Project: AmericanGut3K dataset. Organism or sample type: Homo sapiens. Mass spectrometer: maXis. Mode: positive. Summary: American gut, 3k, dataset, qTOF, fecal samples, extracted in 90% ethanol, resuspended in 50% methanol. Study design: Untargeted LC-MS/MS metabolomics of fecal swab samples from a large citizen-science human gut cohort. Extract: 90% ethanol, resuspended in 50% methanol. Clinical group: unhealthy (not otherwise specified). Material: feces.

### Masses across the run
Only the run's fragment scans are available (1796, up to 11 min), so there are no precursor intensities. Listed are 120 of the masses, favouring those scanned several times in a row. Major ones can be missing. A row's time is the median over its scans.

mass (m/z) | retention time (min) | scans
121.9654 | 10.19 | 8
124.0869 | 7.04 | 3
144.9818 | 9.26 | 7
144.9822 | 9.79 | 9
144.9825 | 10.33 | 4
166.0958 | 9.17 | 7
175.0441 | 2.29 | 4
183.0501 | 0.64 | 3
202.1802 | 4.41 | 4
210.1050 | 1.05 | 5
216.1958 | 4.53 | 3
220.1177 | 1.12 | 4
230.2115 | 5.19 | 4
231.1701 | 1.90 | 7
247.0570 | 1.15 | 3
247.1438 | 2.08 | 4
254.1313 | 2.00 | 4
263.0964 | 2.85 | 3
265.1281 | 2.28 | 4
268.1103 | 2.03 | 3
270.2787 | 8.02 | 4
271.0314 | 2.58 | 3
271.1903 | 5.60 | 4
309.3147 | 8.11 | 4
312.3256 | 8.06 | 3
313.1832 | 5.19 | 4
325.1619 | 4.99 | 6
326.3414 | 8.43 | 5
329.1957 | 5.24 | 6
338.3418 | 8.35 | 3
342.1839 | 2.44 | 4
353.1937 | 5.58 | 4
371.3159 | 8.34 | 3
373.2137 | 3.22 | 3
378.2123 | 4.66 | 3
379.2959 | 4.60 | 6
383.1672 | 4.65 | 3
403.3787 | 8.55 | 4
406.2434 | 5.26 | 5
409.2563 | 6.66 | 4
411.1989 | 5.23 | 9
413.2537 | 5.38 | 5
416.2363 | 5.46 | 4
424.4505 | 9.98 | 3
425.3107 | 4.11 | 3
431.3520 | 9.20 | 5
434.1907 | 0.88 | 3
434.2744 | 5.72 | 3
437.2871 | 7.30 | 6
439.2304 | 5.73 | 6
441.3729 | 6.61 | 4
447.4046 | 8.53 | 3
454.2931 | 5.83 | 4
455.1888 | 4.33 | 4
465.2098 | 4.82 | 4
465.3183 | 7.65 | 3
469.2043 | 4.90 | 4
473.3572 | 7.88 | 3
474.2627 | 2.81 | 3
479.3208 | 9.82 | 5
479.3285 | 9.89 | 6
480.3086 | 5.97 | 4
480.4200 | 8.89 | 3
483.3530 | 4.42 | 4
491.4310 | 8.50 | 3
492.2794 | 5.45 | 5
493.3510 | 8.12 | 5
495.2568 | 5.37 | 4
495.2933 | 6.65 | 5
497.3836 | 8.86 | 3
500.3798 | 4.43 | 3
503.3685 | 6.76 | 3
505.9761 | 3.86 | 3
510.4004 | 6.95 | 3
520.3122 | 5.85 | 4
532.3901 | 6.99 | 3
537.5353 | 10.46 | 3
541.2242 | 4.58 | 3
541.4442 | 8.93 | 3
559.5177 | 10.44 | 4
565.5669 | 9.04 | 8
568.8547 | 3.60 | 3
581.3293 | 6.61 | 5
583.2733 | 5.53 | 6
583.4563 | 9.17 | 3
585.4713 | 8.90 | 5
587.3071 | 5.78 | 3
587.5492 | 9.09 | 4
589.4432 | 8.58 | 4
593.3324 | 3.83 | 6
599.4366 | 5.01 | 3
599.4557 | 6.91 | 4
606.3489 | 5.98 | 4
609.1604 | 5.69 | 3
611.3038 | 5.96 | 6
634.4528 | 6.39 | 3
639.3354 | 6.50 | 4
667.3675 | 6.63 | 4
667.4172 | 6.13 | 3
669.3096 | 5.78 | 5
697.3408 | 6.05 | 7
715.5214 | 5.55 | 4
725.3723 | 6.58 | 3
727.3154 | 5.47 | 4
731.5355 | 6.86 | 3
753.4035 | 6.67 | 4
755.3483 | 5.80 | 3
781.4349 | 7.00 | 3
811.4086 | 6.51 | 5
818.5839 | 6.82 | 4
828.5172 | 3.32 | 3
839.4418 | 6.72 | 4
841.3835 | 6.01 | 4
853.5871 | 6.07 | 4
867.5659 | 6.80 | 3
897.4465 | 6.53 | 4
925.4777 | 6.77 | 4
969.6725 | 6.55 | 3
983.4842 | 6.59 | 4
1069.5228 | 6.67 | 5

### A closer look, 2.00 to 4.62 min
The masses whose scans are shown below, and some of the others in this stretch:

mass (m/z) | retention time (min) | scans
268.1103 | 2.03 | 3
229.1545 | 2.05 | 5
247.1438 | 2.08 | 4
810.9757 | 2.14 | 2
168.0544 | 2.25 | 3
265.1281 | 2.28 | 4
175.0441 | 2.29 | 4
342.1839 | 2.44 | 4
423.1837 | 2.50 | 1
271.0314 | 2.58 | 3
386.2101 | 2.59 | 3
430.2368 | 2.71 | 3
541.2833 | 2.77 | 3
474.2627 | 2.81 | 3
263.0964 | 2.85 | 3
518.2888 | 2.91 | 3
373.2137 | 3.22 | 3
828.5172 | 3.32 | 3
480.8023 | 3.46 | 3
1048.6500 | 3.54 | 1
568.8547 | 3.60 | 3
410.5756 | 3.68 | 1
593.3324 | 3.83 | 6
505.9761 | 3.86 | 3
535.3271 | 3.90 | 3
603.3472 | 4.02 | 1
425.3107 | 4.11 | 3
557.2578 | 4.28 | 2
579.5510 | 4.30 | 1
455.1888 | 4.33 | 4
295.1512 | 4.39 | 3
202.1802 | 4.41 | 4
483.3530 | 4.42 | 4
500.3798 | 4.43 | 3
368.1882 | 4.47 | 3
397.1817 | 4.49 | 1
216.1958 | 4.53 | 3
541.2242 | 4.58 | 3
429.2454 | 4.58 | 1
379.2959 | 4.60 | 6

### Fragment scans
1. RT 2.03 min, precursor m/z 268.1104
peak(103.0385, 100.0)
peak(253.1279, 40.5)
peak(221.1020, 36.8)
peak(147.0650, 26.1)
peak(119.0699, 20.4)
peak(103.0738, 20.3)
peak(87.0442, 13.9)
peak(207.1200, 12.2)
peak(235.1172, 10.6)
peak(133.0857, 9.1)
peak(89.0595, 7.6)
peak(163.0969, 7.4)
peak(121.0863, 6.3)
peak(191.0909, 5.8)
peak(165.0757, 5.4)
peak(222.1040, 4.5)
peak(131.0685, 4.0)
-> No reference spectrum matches. No formula scored well. By mass alone: 89.0595 C4H9O2+, 87.0442 C4H7O2+.

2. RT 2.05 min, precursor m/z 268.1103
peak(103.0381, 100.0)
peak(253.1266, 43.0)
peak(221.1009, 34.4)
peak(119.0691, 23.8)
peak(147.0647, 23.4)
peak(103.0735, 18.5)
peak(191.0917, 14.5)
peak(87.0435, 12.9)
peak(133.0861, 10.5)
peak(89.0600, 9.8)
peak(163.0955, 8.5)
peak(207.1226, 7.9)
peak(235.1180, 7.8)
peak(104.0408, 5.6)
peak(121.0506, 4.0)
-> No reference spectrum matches. No formula scored well. By mass alone: 89.0600 C4H9O2+, 87.0435 C4H7O2+.

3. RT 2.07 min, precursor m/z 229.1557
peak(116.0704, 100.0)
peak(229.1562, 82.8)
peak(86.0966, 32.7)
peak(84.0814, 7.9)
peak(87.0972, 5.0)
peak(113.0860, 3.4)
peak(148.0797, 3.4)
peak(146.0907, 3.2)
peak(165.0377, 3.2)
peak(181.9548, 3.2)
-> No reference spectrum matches. Ranked ion formulas (unconfirmed): C11H21N2O3+, score 0.17. By mass alone: 116.0704 C5H10NO2+, 86.0966 C5H12N+, 84.0814 C5H10N+.

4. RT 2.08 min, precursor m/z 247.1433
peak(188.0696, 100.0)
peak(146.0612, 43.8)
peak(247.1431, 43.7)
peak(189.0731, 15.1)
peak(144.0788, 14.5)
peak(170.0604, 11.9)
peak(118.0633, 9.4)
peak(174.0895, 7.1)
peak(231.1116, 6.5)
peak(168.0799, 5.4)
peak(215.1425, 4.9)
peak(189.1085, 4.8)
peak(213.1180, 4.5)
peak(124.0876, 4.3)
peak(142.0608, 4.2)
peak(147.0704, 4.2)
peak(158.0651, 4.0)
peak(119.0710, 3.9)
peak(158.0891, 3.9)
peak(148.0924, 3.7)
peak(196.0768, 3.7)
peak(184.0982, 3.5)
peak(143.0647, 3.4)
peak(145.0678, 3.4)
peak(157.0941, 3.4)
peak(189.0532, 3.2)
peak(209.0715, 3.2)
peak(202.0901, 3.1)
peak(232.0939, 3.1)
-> The ion is C14H19N2O2+. This scan alone may not settle the call. Estimated probability 0.97.
Peak formulas, by exact mass: 168.0799 = C12H10N+ | 170.0604 = C11H8NO+ | 188.0696 = C11H10NO2+ loss of C3H9N | 231.1116 = C13H15N2O2+ loss of CH4 | 247.1431 = C14H19N2O2+ precursor

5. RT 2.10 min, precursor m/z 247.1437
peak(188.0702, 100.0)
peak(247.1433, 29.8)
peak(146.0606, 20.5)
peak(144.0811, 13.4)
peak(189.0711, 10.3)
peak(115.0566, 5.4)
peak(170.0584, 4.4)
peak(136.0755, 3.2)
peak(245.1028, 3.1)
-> The ion is C14H19N2O2+. This scan alone may not settle the call. Estimated probability 0.97.
Peak formulas, by exact mass: 144.0811 = C10H10N+ loss of C4H9NO2 | 146.0606 = C9H8NO+ loss of C5H11NO | 188.0702 = C11H10NO2+ loss of C3H9N | 247.1433 = C14H19N2O2+ precursor

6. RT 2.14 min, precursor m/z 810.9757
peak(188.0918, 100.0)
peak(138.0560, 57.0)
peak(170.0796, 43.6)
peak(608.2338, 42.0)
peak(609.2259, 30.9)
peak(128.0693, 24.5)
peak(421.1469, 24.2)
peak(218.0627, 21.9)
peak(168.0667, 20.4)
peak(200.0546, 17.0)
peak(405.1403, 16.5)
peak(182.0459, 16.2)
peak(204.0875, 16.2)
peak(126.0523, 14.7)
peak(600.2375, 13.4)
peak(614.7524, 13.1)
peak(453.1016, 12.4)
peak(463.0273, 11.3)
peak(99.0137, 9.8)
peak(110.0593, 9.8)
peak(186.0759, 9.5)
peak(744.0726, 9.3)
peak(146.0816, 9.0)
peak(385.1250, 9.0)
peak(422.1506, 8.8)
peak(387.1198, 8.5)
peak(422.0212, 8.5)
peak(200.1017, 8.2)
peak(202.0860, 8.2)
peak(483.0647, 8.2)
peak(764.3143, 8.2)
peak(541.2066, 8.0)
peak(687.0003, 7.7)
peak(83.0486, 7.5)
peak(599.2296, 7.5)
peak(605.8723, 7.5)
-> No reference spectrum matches. No formula scored well. By mass alone: 146.0816 C6H12NO3+.

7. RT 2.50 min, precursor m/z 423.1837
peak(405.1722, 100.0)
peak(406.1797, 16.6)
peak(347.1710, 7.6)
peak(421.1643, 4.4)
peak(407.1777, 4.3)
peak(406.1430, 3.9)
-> Ion formula probably C16H32NaO11+. Estimated probability 0.51.
Peak formulas, by exact mass: 347.1710 = C16H27O8+ | 405.1722 = C16H30NaO10+ loss of H2O

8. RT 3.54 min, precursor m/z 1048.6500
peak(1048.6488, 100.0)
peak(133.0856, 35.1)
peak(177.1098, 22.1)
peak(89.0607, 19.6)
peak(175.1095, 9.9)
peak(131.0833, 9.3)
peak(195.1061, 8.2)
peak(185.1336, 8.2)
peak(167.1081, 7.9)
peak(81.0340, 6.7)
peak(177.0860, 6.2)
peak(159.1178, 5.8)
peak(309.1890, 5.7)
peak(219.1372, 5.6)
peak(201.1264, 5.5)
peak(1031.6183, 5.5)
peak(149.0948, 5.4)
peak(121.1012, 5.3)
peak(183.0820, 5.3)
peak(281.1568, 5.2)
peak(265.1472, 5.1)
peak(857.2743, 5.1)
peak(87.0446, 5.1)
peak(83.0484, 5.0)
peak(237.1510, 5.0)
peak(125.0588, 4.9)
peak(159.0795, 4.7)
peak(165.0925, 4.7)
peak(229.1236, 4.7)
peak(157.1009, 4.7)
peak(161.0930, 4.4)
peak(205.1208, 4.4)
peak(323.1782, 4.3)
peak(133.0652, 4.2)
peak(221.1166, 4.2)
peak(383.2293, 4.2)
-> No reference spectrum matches. No formula scored well. Neutral losses: NH3 to 1031.6183. By mass alone: 157.1009 C12H13+, 121.1012 C9H13+, 87.0446 C4H7O2+, 81.0340 C5H5O+.

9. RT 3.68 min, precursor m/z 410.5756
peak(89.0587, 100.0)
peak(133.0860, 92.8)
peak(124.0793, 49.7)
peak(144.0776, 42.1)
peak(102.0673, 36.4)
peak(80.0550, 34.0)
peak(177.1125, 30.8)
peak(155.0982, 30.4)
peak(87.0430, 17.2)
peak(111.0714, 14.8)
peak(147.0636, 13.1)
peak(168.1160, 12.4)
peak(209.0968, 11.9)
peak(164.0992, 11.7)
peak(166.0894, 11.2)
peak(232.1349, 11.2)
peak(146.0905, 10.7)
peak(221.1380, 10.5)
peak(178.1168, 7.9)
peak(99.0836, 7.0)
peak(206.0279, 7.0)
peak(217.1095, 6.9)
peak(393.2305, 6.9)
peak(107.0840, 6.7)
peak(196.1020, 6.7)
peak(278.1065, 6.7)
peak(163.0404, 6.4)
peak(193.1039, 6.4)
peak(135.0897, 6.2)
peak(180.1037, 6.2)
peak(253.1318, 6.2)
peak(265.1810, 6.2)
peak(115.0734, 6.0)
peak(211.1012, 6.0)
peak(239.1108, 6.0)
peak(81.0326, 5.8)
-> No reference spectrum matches. No formula scored well. By mass alone: 89.0587 C4H9O2+, 87.0430 C4H7O2+.

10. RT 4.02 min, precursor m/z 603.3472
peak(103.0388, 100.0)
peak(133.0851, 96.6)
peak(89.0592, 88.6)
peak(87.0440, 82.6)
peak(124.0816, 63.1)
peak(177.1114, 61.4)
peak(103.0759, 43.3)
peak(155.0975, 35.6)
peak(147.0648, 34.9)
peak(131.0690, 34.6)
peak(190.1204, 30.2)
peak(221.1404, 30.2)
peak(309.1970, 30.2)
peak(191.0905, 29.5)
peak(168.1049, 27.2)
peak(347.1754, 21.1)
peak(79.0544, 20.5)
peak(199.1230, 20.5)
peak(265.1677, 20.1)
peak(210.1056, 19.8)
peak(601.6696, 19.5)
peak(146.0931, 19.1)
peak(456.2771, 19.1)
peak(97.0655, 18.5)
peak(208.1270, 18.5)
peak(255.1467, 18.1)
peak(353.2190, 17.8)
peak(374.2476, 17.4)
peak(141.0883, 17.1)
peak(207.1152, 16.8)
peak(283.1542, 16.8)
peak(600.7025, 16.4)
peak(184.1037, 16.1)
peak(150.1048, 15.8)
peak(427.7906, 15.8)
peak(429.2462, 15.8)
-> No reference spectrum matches. No formula scored well. By mass alone: 103.0759 C5H11O2+, 103.0388 C4H7O3+, 97.0655 C6H9O+, 89.0592 C4H9O2+, 87.0440 C4H7O2+, 79.0544 C6H7+.

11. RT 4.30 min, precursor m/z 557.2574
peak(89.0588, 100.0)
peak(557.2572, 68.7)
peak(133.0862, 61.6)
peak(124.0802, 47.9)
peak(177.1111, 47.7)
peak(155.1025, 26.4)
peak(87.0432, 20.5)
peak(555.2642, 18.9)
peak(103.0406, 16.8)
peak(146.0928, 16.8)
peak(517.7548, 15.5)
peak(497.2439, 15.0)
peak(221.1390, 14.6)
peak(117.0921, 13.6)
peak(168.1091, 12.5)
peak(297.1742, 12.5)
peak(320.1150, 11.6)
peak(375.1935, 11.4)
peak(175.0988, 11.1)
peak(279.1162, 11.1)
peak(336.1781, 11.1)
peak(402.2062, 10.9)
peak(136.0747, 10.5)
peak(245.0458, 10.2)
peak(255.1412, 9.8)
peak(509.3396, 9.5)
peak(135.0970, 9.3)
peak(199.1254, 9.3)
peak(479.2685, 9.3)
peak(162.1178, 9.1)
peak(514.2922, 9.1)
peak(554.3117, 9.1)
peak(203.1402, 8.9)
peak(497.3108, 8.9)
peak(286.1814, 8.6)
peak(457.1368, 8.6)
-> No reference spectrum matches. No formula scored well. By mass alone: 89.0588 C4H9O2+, 87.0432 C4H7O2+.

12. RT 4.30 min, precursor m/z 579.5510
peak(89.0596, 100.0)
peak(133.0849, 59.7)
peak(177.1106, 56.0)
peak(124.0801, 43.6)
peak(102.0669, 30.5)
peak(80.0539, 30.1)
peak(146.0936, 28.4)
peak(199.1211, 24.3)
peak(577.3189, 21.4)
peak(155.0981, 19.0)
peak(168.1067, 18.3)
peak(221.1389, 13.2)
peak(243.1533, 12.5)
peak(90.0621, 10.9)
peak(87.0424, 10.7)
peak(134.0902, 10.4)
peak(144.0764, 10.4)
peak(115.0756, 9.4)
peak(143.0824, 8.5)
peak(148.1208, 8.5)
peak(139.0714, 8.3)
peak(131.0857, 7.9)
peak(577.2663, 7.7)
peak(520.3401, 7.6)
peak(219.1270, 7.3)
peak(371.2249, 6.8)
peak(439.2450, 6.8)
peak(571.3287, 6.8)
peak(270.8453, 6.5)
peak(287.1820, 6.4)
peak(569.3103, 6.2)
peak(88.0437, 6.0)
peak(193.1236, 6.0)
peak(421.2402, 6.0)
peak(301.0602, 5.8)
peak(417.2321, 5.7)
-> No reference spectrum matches. No formula scored well. By mass alone: 131.0857 C10H11+, 115.0756 C6H11O2+, 89.0596 C4H9O2+.

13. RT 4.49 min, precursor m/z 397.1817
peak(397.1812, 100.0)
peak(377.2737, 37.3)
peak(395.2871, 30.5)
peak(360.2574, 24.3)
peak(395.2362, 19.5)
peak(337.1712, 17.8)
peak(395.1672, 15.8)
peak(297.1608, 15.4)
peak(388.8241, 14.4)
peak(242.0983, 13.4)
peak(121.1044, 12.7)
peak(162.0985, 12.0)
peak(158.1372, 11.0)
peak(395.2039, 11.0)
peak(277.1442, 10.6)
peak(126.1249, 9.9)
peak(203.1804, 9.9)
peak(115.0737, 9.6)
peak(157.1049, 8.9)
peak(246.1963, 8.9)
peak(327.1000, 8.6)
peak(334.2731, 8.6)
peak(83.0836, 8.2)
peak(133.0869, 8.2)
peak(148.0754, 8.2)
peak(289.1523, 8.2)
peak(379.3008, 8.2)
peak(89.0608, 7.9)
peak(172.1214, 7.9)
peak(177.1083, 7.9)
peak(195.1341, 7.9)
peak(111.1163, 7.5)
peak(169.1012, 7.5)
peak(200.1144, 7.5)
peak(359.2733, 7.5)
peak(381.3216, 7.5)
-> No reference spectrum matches. No formula scored well. By mass alone: 169.1012 C13H13+, 111.1163 C8H15+.

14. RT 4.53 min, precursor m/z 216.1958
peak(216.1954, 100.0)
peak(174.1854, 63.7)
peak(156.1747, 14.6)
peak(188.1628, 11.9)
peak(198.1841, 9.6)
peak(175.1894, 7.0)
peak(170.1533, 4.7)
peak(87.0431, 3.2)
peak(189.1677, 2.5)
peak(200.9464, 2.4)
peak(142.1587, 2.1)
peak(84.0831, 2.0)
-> C12H26NO2+; most likely C12H25NO2 as [M+H]+. No structure assigned. Estimated probability 0.95. Class: Carboxylic acids and derivatives.
Chance of each structure for C12H25NO2 [M+H]+: CCCCCCCCN(CCO)C(C)=O (in silico): 20% | not listed: 80%
Peak formulas, by exact mass: 87.0431 = C4H7O2+ loss of C8H19N | 156.1747 = C10H22N+ loss of C2H4O2 | 170.1533 = C10H20NO+ loss of C2H6O | 174.1854 = C10H24NO+ loss of C2H2O | 198.1841 = C12H24NO+ loss of H2O | 216.1954 = C12H26NO2+ precursor

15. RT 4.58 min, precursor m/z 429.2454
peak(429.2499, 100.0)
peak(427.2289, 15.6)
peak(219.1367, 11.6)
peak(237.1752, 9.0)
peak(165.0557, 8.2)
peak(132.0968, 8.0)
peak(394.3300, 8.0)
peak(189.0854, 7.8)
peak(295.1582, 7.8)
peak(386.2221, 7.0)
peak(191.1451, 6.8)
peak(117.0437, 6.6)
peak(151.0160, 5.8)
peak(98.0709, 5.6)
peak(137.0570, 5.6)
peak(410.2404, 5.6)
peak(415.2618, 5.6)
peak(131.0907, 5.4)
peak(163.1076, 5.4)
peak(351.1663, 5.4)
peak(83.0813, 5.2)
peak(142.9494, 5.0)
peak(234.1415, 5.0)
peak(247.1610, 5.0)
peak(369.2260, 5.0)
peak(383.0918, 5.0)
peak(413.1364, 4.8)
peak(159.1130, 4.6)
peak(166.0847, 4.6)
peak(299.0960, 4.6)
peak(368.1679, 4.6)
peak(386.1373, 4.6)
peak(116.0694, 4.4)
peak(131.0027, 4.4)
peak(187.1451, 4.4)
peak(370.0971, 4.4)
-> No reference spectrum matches. No formula scored well. By mass alone: 117.0437 C7H5N2+, 116.0694 C5H10NO2+.

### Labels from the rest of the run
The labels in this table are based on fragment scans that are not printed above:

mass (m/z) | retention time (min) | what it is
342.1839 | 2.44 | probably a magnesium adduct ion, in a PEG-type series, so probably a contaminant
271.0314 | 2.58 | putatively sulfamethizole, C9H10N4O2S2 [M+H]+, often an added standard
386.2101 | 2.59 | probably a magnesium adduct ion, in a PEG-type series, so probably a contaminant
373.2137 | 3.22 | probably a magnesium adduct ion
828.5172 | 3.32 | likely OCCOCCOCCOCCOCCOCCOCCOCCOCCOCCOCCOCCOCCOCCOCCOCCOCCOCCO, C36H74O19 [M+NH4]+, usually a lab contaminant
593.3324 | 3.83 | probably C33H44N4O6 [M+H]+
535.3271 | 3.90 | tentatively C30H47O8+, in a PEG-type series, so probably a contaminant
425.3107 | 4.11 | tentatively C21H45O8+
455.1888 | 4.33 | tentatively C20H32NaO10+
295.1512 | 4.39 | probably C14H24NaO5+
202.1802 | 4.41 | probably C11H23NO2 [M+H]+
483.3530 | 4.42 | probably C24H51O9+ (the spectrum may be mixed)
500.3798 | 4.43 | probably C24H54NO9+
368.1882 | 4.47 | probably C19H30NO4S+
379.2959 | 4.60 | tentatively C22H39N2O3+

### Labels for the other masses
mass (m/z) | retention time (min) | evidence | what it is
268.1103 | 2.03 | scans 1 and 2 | not assigned
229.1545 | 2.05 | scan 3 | not assigned
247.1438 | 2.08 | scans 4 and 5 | probably C14H19N2O2+
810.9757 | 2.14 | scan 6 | not assigned
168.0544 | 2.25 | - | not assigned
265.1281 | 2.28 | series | likely a PEG-type polymer or detergent, one of a series 44.026 Da apart in neutral mass
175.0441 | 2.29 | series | likely a PEG-type polymer or detergent, one of a series 44.026 Da apart in neutral mass
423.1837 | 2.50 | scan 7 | tentatively C16H32NaO11+
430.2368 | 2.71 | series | likely a PEG-type polymer or detergent, one of a series 44.026 Da apart in neutral mass
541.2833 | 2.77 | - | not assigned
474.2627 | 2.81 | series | likely a PEG-type polymer or detergent, one of a series 44.026 Da apart in neutral mass
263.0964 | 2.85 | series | likely a PEG-type polymer or detergent, one of a series 44.026 Da apart in neutral mass
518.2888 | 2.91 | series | likely a PEG-type polymer or detergent, one of a series 44.026 Da apart in neutral mass
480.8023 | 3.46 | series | likely a PEG-type polymer or detergent, one of a series 44.026 Da apart in neutral mass
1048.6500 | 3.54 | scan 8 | not assigned
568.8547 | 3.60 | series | likely a PEG-type polymer or detergent, one of a series 44.026 Da apart in neutral mass
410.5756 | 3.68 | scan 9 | not assigned
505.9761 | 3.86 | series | likely a PEG-type polymer or detergent, one of a series 44.026 Da apart in neutral mass
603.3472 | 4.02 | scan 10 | not assigned
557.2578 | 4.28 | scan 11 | not assigned
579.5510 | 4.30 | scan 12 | not assigned
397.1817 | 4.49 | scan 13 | not assigned
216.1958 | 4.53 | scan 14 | probably C12H25NO2 [M+H]+
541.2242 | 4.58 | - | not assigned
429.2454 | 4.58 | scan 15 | not assigned